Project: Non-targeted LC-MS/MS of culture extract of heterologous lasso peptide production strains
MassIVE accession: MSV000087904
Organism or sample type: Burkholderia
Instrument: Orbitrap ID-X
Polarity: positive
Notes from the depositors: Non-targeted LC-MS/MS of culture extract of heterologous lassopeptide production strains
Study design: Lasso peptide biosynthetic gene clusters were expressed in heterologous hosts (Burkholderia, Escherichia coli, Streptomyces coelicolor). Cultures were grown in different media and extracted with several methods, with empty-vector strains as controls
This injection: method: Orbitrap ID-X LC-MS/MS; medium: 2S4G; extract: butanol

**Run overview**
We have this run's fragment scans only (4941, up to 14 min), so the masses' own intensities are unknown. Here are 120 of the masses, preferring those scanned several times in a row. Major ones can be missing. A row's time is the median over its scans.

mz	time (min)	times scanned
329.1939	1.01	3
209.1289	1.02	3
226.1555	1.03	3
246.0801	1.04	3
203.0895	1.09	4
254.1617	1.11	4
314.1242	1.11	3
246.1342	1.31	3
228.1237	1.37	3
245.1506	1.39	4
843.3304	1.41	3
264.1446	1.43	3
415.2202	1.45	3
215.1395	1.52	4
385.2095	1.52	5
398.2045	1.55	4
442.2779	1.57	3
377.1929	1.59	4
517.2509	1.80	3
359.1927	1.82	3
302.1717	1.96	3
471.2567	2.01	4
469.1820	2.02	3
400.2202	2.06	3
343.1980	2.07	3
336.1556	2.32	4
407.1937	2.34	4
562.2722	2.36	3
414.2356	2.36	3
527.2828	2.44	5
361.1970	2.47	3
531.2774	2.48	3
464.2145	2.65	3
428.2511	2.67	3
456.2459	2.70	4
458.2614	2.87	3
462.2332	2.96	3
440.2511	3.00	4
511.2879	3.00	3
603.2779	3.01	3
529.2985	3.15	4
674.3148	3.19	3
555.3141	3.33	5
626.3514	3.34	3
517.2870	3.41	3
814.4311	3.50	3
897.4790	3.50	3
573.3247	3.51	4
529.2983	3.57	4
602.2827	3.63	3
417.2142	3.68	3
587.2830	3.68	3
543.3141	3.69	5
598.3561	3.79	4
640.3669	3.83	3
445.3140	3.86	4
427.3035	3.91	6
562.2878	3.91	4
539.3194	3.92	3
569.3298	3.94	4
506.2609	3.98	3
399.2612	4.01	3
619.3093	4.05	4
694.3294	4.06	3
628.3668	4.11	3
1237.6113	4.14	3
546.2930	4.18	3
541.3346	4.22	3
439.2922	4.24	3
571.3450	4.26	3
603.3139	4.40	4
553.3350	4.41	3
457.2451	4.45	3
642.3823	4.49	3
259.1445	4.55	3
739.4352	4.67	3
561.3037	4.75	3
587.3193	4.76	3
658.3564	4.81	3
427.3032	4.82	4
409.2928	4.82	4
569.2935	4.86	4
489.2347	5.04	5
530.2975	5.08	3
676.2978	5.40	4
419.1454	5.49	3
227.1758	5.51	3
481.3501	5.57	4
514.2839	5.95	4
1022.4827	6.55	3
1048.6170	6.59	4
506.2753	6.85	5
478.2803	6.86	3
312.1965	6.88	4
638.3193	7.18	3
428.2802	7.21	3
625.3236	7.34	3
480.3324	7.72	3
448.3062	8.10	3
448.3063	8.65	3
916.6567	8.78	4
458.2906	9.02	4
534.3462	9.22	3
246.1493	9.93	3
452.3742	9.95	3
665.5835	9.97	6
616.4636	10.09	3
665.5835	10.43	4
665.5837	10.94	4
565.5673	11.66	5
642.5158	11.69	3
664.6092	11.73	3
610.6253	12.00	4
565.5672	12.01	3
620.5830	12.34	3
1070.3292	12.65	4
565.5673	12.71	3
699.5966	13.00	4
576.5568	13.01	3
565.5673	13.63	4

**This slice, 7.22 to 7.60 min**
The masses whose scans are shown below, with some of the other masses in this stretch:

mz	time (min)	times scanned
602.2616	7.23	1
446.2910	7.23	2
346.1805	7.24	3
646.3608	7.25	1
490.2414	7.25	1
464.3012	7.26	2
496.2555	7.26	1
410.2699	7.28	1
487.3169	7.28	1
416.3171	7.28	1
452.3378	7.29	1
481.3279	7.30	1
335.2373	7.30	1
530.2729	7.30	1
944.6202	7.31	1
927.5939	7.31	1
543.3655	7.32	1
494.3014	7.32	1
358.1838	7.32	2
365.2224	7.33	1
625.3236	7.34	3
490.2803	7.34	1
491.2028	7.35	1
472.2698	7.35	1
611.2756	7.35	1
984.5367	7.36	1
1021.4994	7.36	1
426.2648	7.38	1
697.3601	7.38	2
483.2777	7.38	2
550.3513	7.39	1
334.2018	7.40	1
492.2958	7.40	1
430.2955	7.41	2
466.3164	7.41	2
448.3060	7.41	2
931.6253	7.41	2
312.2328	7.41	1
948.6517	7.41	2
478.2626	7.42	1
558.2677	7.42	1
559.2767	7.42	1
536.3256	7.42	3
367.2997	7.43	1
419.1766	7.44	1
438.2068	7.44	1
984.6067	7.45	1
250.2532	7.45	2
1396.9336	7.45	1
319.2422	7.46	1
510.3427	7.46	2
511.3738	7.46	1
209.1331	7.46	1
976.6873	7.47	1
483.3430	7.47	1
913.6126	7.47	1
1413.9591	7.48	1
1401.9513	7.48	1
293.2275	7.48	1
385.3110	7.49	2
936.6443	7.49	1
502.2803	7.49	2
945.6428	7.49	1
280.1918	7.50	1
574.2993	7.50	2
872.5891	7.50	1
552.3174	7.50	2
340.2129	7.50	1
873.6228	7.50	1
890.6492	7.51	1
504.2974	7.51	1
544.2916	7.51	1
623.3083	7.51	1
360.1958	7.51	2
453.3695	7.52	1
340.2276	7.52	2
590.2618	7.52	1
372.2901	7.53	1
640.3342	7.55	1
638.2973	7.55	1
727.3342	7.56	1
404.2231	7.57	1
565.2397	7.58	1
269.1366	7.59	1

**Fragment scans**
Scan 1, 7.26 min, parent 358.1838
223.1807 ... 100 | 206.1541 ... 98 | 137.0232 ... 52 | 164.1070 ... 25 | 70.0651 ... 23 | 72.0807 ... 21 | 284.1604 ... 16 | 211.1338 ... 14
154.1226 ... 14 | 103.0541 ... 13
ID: Fragments with one fitting formula: 164.1070 C10H14NO+, 154.1226 C9H16NO+, 103.0541 C8H7+, 72.0807 C4H10N+, 70.0651 C4H8N+. Often a marker: 70.0651 (proline immonium); isomers are possible. No formula scored well. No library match.

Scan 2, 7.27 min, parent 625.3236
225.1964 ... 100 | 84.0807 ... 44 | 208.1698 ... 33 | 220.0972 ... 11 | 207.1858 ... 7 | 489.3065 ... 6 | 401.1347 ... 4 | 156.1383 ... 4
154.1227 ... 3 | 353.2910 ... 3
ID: Ion formula probably C33H45N4O8+. Estimated probability 0.53.
Fragment ions:
  84.0807 C5H10N+
  156.1383 C9H18NO+
  207.1858 C13H23N2+
  208.1698 C13H22NO+
  220.0972 C12H14NO3+
  225.1964 C13H25N2O+
  401.1347 C20H21N2O7+
  489.3065 C26H41N4O5+ (loss of C7H4O3)

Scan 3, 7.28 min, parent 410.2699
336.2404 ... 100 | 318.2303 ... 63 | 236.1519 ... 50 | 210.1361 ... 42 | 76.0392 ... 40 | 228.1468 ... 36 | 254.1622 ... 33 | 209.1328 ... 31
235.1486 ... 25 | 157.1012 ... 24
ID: Ion formula probably C26H36NO3+. A better scan would help confirm this. Some main peaks are unassigned, so the spectrum may be mixed.

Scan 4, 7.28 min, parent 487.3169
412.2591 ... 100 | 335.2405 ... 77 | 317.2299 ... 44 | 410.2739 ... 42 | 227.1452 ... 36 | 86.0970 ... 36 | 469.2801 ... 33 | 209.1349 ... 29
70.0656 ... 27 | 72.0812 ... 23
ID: Ion formula probably C28H43N2O5+. A better scan would help confirm this.

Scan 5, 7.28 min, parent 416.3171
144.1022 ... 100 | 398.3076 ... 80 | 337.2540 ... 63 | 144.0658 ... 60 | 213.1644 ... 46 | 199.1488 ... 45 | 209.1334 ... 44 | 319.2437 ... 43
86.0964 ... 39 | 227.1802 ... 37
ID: The ion is C26H42NO3+. Estimated probability 0.98. Class: Steroids and steroid derivatives.
Fragment ions:
  86.0964 C5H12N+
  144.0658 C6H10NO3+
  144.1022 C7H14NO2+
  199.1488 C15H19+
  209.1334 C16H17+
  213.1644 C16H21+
  227.1802 C17H23+ (loss of C9H19NO3)
  337.2540 C24H33O+

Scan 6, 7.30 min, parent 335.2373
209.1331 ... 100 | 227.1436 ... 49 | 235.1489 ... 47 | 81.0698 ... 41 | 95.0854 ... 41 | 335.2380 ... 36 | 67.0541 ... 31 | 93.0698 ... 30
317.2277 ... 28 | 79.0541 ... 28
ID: Ion formula probably C24H31O+. May be an in-source fragment. Estimated probability 0.61.
Fragment ions:
  67.0541 C5H7+
  79.0541 C6H7+
  81.0698 C6H9+
  93.0698 C7H9+
  95.0854 C7H11+
  209.1331 C16H17+ (loss of C8H14O)
  227.1436 C16H19O+ (loss of C8H12)
  235.1489 C18H19+ (loss of C6H12O)
  317.2277 C24H29+ (loss of H2O)
  335.2380 precursor

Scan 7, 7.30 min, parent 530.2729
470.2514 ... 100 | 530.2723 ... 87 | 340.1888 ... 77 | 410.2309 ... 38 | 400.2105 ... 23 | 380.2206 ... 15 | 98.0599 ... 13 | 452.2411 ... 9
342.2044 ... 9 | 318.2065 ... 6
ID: [M+Na]+ of C27H41NO8; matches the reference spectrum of OC1C(C=CC(C)=CCC2OC(C)C(NC(=O)C=CC(C)OC(C)=O)CC2C)OC(C)(O)CC12CO2. Class: Lipids and lipid-like molecules > Fatty Acyls.
Fragment ions:
  98.0599 C5H8NO+
  318.2065 C19H28NO3+
  340.1888 C19H27NNaO3+ (loss of C8H14O5)
  342.2044 C19H29NNaO3+ (loss of C8H12O5)
  380.2206 C22H31NNaO3+ (loss of C5H10O5)
  400.2105 C21H31NNaO5+ (loss of C6H10O3)
  410.2309 C23H33NNaO4+ (loss of C4H8O4)
  452.2411 C25H35NNaO5+ (loss of C2H6O3)
  470.2514 C25H37NNaO6+ (loss of C2H4O2)
  530.2723 precursor

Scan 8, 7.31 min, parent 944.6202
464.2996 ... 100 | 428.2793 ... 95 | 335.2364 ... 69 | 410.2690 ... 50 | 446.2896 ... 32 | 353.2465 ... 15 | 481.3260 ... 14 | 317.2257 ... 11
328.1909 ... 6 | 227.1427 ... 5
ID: Tentatively 7-oxo-glycodeoxycholate, CC(CCC(=O)NCC(=O)O)C1CCC2C3C(=O)CC4CC(O)CCC4(C)C3CC(O)C12C (C26H41NO6, [2M+NH4]+). Estimated probability 0.55. Class: Steroids and steroid derivatives. This ion alone may not settle the call.
Fragment ions:
  227.1427 C16H19O+
  317.2257 C24H29+
  328.1909 C20H26NO3+
  335.2364 C24H31O+
  410.2690 C26H36NO3+
  428.2793 C26H38NO4+
  446.2896 C26H40NO5+
  464.2996 C26H42NO6+
  481.3260 C26H45N2O6+

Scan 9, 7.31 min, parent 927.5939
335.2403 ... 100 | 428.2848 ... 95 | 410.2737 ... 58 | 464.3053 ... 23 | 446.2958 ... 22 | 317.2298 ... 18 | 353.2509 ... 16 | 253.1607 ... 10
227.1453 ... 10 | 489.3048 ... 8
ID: Comes out with scan 8, and the two masses fit one molecule, C26H41NO6, as [2M+NH4]+ there and [2M+H]+ here. That would make the ion C52H83N2O12+.
Fragment ions:
  410.2737 C19H40NO8+
  428.2848 C19H42NO9+
  446.2958 C34H38+•
  464.3053 C29H40N2O3+•
  489.3048 C25H45O9+

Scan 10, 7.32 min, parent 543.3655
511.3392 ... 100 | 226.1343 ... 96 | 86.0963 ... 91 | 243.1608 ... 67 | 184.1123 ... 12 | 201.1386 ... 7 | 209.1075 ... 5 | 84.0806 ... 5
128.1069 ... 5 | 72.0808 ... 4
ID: Precursor loses CH4O to 511.3392. Fragments with one fitting formula: 86.0963 C5H12N+. Often a marker: 86.0963 (leucine or isoleucine immonium); isomers are possible. No formula scored well. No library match.

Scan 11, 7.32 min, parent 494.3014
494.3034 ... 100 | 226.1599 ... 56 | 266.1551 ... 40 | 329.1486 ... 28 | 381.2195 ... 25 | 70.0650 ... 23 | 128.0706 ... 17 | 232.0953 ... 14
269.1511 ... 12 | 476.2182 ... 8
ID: Fragments with one fitting formula: 128.0706 C6H10NO2+, 70.0650 C4H8N+. Often a marker: 70.0650 (proline immonium); isomers are possible. No formula scored well. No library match.

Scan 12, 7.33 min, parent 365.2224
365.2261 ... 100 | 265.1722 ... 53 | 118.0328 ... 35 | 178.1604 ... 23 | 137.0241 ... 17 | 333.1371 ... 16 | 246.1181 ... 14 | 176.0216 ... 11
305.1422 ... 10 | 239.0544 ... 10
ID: No formula scored well. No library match.

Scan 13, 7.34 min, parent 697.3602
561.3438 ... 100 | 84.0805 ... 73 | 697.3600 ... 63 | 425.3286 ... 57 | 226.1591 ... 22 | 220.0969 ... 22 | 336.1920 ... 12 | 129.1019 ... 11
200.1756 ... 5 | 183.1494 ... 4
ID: Fragments with one fitting formula: 129.1019 C6H13N2O+, 84.0805 C5H10N+. Often a marker: 84.0805 (lysine or pipecolate immonium); isomers are possible. No formula scored well. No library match.

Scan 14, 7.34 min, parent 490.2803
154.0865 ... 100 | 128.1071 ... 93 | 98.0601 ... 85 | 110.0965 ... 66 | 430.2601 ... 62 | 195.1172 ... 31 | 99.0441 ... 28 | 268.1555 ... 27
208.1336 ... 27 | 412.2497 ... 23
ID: The ion is C27H40NO7+. Estimated probability 1.00.
Fragment ions:
  98.0601 C5H8NO+
  99.0441 C5H7O2+
  110.0965 C7H12N+
  128.1071 C7H14NO+
  154.0865 C8H12NO2+
  195.1172 C15H15+
  208.1336 C12H18NO2+
  268.1555 C14H22NO4+
  412.2497 C25H34NO4+ (loss of C2H6O3)
  430.2601 C25H36NO5+ (loss of C2H4O2)

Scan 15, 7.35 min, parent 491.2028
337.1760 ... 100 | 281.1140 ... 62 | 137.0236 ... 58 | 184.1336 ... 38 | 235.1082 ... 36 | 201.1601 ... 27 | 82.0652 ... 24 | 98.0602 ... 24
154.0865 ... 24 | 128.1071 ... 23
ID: Tentative formulas, best first: C24H31N2O9+ 0.78. If right, neutral C24H30N2O9, [M+H]+. If C24H31N2O9+: assigned product ions: 337.1760 C17H25N2O5+, 281.1140 C13H17N2O5+, 235.1082 C12H15N2O3+, 201.1601 C10H21N2O2+, 184.1336 C10H18NO2+, 154.0865 C8H12NO2+, 137.0236 C7H5O3+, 128.1071 C7H14NO+, 98.0602 C5H8NO+, 82.0652 C5H8N+. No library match.

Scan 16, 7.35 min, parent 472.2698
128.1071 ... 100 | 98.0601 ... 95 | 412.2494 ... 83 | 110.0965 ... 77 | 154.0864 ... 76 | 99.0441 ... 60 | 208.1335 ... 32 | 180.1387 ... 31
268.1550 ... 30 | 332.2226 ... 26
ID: The ion is C27H38NO6+. Estimated probability 1.00.
Fragment ions:
  98.0601 C5H8NO+
  99.0441 C5H7O2+
  110.0965 C7H12N+
  128.1071 C7H14NO+
  154.0864 C8H12NO2+
  180.1387 C11H18NO+
  208.1335 C12H18NO2+
  268.1550 C14H22NO4+
  332.2226 C20H30NO3+ (loss of C7H8O3)
  412.2494 C25H34NO4+ (loss of C2H4O2)

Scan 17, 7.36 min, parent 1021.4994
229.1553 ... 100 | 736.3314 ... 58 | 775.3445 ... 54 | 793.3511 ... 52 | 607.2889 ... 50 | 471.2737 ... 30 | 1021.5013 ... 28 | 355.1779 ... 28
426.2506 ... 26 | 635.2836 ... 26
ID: No formula scored well. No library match.

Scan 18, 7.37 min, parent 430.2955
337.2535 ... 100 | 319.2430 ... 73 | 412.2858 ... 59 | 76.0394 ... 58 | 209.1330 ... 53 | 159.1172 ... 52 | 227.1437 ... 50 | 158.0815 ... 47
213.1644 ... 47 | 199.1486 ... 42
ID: The ion is C26H40NO4+. Estimated probability 1.00.
Fragment ions:
  76.0394 C2H6NO2+
  158.0815 C7H12NO3+
  159.1172 C12H15+
  199.1486 C15H19+
  209.1330 C16H17+
  213.1644 C16H21+
  227.1437 C16H19O+
  319.2430 C24H31+
  337.2535 C24H33O+ (loss of C2H7NO3)
  412.2858 C26H38NO3+ (loss of H2O)

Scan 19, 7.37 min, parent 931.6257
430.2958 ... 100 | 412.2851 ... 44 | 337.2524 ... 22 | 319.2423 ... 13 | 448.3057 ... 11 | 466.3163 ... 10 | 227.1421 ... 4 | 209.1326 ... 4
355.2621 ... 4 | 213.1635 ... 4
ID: The ion is C52H87N2O12+. Estimated probability 1.00. Class: Steroids and steroid derivatives.
Fragment ions:
  319.2423 C24H31+
  337.2524 C24H33O+
  412.2851 C26H38NO3+
  430.2958 C26H40NO4+
  448.3057 C26H42NO5+
  466.3163 C26H44NO6+

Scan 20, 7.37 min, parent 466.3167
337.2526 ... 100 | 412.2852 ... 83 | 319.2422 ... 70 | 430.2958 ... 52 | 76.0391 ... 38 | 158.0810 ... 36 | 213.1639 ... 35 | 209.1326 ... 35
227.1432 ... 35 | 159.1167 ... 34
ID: glycocholic acid, C26H43NO6, [M+H]+, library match (level 2). SMILES C1C2C(C(O)CC3CC(O)CCC32C)C2CCC(C(C)CCC(O)=NCC(=O)O)C2(C)C1O.
Fragment ions:
  76.0391 C2H6NO2+
  158.0810 C7H12NO3+
  159.1167 C12H15+
  209.1326 C16H17+
  213.1639 C16H21+
  227.1432 C16H19O+
  319.2422 C24H31+
  337.2526 C24H33O+
  412.2852 C26H38NO3+ (loss of 3 H2O)
  430.2958 C26H40NO4+ (loss of 2 H2O)

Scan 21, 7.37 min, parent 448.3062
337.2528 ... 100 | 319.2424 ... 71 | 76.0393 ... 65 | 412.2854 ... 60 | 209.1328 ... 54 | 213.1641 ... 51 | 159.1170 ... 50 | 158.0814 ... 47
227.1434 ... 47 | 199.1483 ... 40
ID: Appears at about the same time as scan 20, and together they fit one molecule, C26H43NO6, as [M+H]+ there and [M+H-H2O]+ here. The ion is then C26H42NO5+.
Fragment ions:
  76.0393 C2H6NO2+
  158.0814 C7H12NO3+
  159.1170 C12H15+
  199.1483 C15H19+
  209.1328 C16H17+
  213.1641 C16H21+
  227.1434 C16H19O+
  319.2424 C24H31+
  337.2528 C24H33O+
  412.2854 C26H38NO3+ (loss of 2 H2O)

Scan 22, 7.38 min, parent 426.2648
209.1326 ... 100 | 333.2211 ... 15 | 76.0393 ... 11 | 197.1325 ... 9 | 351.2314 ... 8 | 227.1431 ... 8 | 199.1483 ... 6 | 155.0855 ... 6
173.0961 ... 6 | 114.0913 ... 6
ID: The ion is C26H36NO4+. Estimated probability 0.93. Class: Steroids and steroid derivatives.
Fragment ions:
  76.0393 C2H6NO2+
  114.0913 C6H12NO+
  155.0855 C12H11+
  173.0961 C12H13O+
  197.1325 C15H17+
  199.1483 C15H19+
  209.1326 C16H17+
  227.1431 C16H19O+ (loss of C10H17NO3)
  333.2211 C24H29O+ (loss of C2H7NO3)
  351.2314 C24H31O2+ (loss of C2H5NO2)

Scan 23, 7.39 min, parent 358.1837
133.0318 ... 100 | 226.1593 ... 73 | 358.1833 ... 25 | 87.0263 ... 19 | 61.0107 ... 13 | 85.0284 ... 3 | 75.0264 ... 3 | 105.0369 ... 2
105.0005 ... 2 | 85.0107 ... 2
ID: Formula only (level 4): C21H27NO2S, [M+H]+.
Fragment ions:
  61.0107 C2H5S+
  87.0263 C4H7S+
  133.0318 C5H9O2S+
  226.1593 C16H20N+ (loss of C5H8O2S)
  358.1833 precursor

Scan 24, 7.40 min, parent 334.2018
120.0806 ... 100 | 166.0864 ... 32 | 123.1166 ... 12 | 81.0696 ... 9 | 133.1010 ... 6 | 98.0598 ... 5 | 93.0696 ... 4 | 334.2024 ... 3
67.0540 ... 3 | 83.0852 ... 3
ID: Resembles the [M+H]+ spectrum of FA 16:1;O amide of phenylalanine (m/z 418.2952); the precursor differs by -C6H12. 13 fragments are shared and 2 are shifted. Formula C19H27NO4, [M+H]+. Reads as C6H12 fewer (shorter chain). The scaffold is a hypothesis.
Fragment ions:
  67.0540 C5H7+
  81.0696 C6H9+
  83.0852 C6H11+
  93.0696 C7H9+
  120.0806 C8H10N+
  123.1166 C9H15+
  133.1010 C10H13+
  166.0864 C9H12NO2+ (loss of C10H16O2)
  334.2024 precursor

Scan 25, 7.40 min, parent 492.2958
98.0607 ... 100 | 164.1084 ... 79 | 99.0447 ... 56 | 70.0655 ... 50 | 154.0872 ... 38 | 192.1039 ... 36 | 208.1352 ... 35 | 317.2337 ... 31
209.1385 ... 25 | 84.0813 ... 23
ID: Tentatively CC(=O)OC(C)C=CC(=O)NC1CC(C)C(CC=C(C)C=CC2OC(C)CC3(CO3)C2O)OC1C or a related isomer (C27H41NO7, [M+H]+). Estimated probability 0.50.
Fragment ions:
  70.0655 C4H8N+
  84.0813 C5H10N+
  98.0607 C5H8NO+
  99.0447 C5H7O2+
  154.0872 C8H12NO2+
  209.1385 C9H21O5+
  317.2337 C17H33O5+ (loss of C10H9NO2)

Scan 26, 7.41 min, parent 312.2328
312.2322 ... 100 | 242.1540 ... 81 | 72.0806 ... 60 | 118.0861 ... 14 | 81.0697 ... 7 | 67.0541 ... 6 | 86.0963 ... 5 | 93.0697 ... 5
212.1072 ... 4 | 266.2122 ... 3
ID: Ion formula probably C21H30NO+. Estimated probability 0.63.
Fragment ions:
  67.0541 C5H7+
  72.0806 C4H10N+
  81.0697 C6H9+
  86.0963 C5H12N+
  93.0697 C7H9+
  212.1072 C14H14NO+ (loss of C7H16)
  242.1540 C16H20NO+ (loss of C5H10)
  312.2322 precursor

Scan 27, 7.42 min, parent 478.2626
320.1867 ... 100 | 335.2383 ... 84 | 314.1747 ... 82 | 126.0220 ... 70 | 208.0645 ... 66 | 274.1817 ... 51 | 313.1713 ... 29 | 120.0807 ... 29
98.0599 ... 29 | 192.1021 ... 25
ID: Ion formula probably C26H40NO5S+. Estimated probability 0.88. Class: Steroids and steroid derivatives.
Fragment ions:
  98.0599 C5H8NO+
  120.0807 C8H10N+
  126.0220 C2H8NO3S+
  192.1021 C11H14NO2+
  208.0645 C7H14NO4S+
  313.1713 C16H27NO3S+•
  314.1747 C19H24NO3+ (loss of C7H16O2S)
  320.1867 C18H26NO4+ (loss of C8H14OS)
  335.2383 C24H31O+

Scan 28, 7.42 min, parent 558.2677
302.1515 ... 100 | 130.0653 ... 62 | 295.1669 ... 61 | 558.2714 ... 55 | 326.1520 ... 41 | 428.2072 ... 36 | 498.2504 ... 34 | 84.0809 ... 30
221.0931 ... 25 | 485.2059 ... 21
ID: Fragments with one fitting formula: 130.0653 C9H8N+, 84.0809 C5H10N+. Often a marker: 130.0653 (indole methylene), 84.0809 (lysine or pipecolate immonium); isomers are possible. No formula scored well. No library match.

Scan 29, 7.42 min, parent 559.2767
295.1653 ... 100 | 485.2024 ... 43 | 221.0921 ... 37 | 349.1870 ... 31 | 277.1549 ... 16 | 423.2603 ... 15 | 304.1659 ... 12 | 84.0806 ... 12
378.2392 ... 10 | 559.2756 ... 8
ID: Likely formula C28H38N4O8 ([M+H]+, ion C28H39N4O8+). Estimated probability 0.86.
Fragment ions:
  84.0806 C5H10N+
  221.0921 C11H13N2O3+
  277.1549 C15H21N2O3+
  295.1653 C15H23N2O4+
  304.1659 C16H22N3O3+
  378.2392 C20H32N3O4+ (loss of C8H7NO4)
  423.2603 C21H35N4O5+ (loss of C7H4O3)
  485.2024 C24H29N4O7+ (loss of C4H10O)
  559.2756 precursor

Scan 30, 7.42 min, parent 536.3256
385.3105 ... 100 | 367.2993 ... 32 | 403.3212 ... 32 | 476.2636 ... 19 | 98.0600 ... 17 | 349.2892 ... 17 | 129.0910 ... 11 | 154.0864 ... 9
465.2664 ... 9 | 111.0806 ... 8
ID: The ion is C26H50NO8S+.

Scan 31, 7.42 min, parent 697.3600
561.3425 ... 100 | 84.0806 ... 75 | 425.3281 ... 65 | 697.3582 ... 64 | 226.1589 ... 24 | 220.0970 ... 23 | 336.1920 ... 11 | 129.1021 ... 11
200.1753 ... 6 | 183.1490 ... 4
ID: Fragments with one fitting formula: 129.1021 C6H13N2O+, 84.0806 C5H10N+. Often a marker: 84.0806 (lysine or pipecolate immonium); isomers are possible. No formula scored well. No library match.

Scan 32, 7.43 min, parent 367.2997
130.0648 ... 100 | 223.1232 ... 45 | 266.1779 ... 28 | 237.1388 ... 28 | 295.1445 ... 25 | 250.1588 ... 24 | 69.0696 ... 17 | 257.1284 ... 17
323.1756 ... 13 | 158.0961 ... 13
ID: The ion is C26H39O+. This ion alone may not settle the call. Some main peaks are unassigned, so the spectrum may be mixed.

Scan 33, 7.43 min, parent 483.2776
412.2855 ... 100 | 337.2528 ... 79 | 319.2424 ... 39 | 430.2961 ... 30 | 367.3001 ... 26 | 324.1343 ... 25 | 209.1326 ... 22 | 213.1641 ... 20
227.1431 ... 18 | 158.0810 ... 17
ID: Fragments with one fitting formula: 158.0810 C7H12NO3+. No formula scored well. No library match.

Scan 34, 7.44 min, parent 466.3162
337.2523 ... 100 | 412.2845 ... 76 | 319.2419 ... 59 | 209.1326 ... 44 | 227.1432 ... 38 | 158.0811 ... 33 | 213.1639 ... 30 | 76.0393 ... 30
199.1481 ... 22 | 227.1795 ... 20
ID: Neutral formula C26H43NO6 ([M+H]+); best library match glycocholic acid, SMILES CC(CCC(O)=NCC(=O)O)C1CCC2C3C(O)CC4CC(O)CCC4(C)C3CC(O)C12C. Compound class: Lipids and lipid-like molecules / Steroids and steroid derivatives.
Fragment ions:
  76.0393 C2H6NO2+
  158.0811 C7H12NO3+
  199.1481 C15H19+
  209.1326 C16H17+
  213.1639 C16H21+
  227.1432 C16H19O+
  227.1795 C17H23+
  319.2419 C24H31+
  337.2523 C24H33O+
  412.2845 C26H38NO3+ (loss of 3 H2O)

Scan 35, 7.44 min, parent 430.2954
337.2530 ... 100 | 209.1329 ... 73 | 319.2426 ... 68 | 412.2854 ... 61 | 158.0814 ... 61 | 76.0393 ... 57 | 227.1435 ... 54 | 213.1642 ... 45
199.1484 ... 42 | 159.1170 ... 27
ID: The ion is C26H40NO4+. Estimated probability 1.00. Class: Steroids and steroid derivatives.
Fragment ions:
  76.0393 C2H6NO2+
  158.0814 C7H12NO3+
  159.1170 C12H15+
  199.1484 C15H19+
  209.1329 C16H17+
  213.1642 C16H21+
  227.1435 C16H19O+
  319.2426 C24H31+
  337.2530 C24H33O+ (loss of C2H7NO3)
  412.2854 C26H38NO3+ (loss of H2O)

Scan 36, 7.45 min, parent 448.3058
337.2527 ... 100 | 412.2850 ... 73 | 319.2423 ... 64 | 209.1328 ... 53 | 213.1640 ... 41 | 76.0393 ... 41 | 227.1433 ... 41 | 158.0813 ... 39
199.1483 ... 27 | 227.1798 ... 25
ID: Comes out with scan 20, and together they fit one molecule, C26H43NO6, as [M+H]+ there and [M+H-H2O]+ here. So this ion is probably C26H42NO5+.
Fragment ions:
  76.0393 C2H6NO2+
  158.0813 C7H12NO3+
  199.1483 C15H19+
  209.1328 C16H17+
  213.1640 C16H21+
  227.1433 C16H19O+
  227.1798 C17H23+
  319.2423 C24H31+
  337.2527 C24H33O+
  412.2850 C26H38NO3+ (loss of 2 H2O)

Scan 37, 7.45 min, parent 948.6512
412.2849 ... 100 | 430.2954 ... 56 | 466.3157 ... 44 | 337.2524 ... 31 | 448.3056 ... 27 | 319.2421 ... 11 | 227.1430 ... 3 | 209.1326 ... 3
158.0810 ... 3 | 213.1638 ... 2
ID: Appears at about the same time as scan 20, and the two masses fit one molecule, C26H43NO6, as [M+H]+ there and [2M+NH4]+ here. Tentatively glycocholic acid, CC(CCC(=O)NCC(=O)O)C1CCC2C3C(O)CC4CC(O)CCC4(C)C3CC(O)C12C (C26H43NO6, [2M+NH4]+). Estimated probability 0.66. Class: Steroids and steroid derivatives. This ion alone may not settle the call.
Fragment ions:
  319.2421 C24H31+
  337.2524 C24H33O+
  412.2849 C26H38NO3+
  430.2954 C26H40NO4+
  448.3056 C26H42NO5+
  466.3157 C26H44NO6+

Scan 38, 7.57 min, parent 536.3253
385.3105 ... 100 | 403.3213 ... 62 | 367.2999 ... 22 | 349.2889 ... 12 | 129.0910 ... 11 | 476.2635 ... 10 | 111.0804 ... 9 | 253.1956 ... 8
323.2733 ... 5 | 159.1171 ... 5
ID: The ion is C26H50NO8S+.

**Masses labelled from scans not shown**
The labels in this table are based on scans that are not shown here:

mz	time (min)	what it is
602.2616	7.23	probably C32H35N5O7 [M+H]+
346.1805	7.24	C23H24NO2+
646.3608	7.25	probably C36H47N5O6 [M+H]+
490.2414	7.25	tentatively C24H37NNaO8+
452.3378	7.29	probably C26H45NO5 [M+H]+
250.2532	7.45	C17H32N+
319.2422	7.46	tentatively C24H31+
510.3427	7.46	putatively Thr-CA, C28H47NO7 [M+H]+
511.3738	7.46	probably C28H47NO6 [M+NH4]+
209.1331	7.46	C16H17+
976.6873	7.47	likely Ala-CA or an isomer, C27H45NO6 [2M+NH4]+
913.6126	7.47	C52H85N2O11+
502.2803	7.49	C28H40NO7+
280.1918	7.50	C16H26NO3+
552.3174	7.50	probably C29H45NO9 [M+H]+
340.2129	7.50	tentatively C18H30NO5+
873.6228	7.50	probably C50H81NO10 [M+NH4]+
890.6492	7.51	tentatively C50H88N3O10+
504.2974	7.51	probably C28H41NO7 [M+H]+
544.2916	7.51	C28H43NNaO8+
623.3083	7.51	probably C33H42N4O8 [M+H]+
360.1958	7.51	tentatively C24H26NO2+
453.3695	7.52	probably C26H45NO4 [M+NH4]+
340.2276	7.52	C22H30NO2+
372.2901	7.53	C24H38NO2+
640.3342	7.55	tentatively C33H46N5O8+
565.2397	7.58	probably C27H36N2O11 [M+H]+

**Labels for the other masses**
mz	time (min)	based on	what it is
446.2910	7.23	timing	probably [M+H-H2O]+ of the molecule that gives 944.6202 (tentatively 7-oxo-glycodeoxycholate)
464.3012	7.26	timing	probably [M+H]+ of the molecule that gives 944.6202 (tentatively 7-oxo-glycodeoxycholate)
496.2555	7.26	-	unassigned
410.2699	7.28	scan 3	tentatively C26H36NO3+ (the spectrum may be mixed)
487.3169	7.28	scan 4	tentatively C28H43N2O5+
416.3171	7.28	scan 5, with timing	probably [M+H-2H2O]+ of the molecule that gives 452.3378 (C26H45NO5)
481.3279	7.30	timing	probably [M+NH4]+ of the molecule that gives 944.6202 (tentatively 7-oxo-glycodeoxycholate)
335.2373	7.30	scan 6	tentatively C24H31O+
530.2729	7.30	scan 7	putatively CC(=O)OC(C)C=CC(=O)NC1CC(C)C(CC=C(C)C=CC2OC(C)(O)CC3(CO3)C2O)OC1C, C27H41NO8 [M+Na]+
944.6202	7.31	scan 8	tentatively 7-oxo-glycodeoxycholate, C26H41NO6 [2M+NH4]+
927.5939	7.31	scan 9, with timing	probably [2M+H]+ of the molecule that gives 944.6202 (tentatively 7-oxo-glycodeoxycholate)
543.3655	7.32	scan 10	unassigned
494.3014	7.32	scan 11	unassigned
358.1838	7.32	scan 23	probably C21H27NO2S [M+H]+
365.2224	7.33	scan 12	unassigned
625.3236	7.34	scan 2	tentatively C33H45N4O8+
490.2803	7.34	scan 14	C27H40NO7+
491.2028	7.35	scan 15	unassigned
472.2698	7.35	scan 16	C27H38NO6+
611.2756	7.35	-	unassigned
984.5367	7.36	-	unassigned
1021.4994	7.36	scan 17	unassigned
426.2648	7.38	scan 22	C26H36NO4+
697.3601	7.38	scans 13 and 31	unassigned
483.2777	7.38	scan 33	unassigned
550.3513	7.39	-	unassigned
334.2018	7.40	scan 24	probably C19H27NO4 [M+H]+
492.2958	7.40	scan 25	tentatively CC(=O)OC(C)C=CC(=O)NC1CC(C)C(CC=C(C)C=CC2OC(C)CC3(CO3)C2O)OC1C or an isomer, C27H41NO7 [M+H]+
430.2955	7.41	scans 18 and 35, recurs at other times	C26H40NO4+ (perhaps background, or a peak's tail)
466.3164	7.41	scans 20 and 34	putatively glycocholic acid, C26H43NO6 [M+H]+
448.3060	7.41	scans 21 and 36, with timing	probably [M+H-H2O]+ of the molecule that gives 466.3164 (putatively glycocholic acid)
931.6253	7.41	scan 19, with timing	probably [2M+H]+ of the molecule that gives 466.3164 (putatively glycocholic acid)
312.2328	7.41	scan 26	tentatively C21H30NO+
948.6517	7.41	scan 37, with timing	probably [2M+NH4]+ of the molecule that gives 466.3164 (putatively glycocholic acid)
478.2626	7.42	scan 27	tentatively C26H40NO5S+
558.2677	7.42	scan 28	unassigned
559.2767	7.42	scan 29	probably C28H38N4O8 [M+H]+
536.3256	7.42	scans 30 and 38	probably C26H50NO8S+
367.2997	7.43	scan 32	probably C26H39O+ (the spectrum may be mixed)
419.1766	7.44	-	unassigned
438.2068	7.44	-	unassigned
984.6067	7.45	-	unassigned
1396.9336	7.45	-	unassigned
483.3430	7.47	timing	probably [M+NH4]+ of the molecule that gives 466.3164 (putatively glycocholic acid)
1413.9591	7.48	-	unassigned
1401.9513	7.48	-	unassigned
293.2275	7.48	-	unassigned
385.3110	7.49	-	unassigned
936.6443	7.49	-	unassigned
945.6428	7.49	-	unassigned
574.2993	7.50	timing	probably [M+Na]+ of the molecule that gives 552.3174 (C29H45NO9)
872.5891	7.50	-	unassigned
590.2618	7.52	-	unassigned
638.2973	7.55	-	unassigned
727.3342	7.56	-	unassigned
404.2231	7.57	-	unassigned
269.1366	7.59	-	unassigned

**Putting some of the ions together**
- At 7.29 min, 2 masses probably come from one molecule, C26H45NO5: 452.3378 [M+H]+ and 416.3171 [M+H-2H2O]+.
- At 7.31 min, 5 masses probably come from one molecule, tentatively 7-oxo-glycodeoxycholate (C26H41NO6): 944.6202 [2M+NH4]+, 464.3012 [M+H]+, 481.3279 [M+NH4]+, 446.2910 [M+H-H2O]+ and 927.5939 [2M+H]+.
- At 7.41 min, 5 masses probably come from one molecule, putatively glycocholic acid (C26H43NO6): 466.3164 [M+H]+, 483.3430 [M+NH4]+, 448.3060 [M+H-H2O]+, 931.6253 [2M+H]+ and 948.6517 [2M+NH4]+.
- At 7.50 min, 2 masses probably come from one molecule, C29H45NO9: 552.3174 [M+H]+ and 574.2993 [M+Na]+.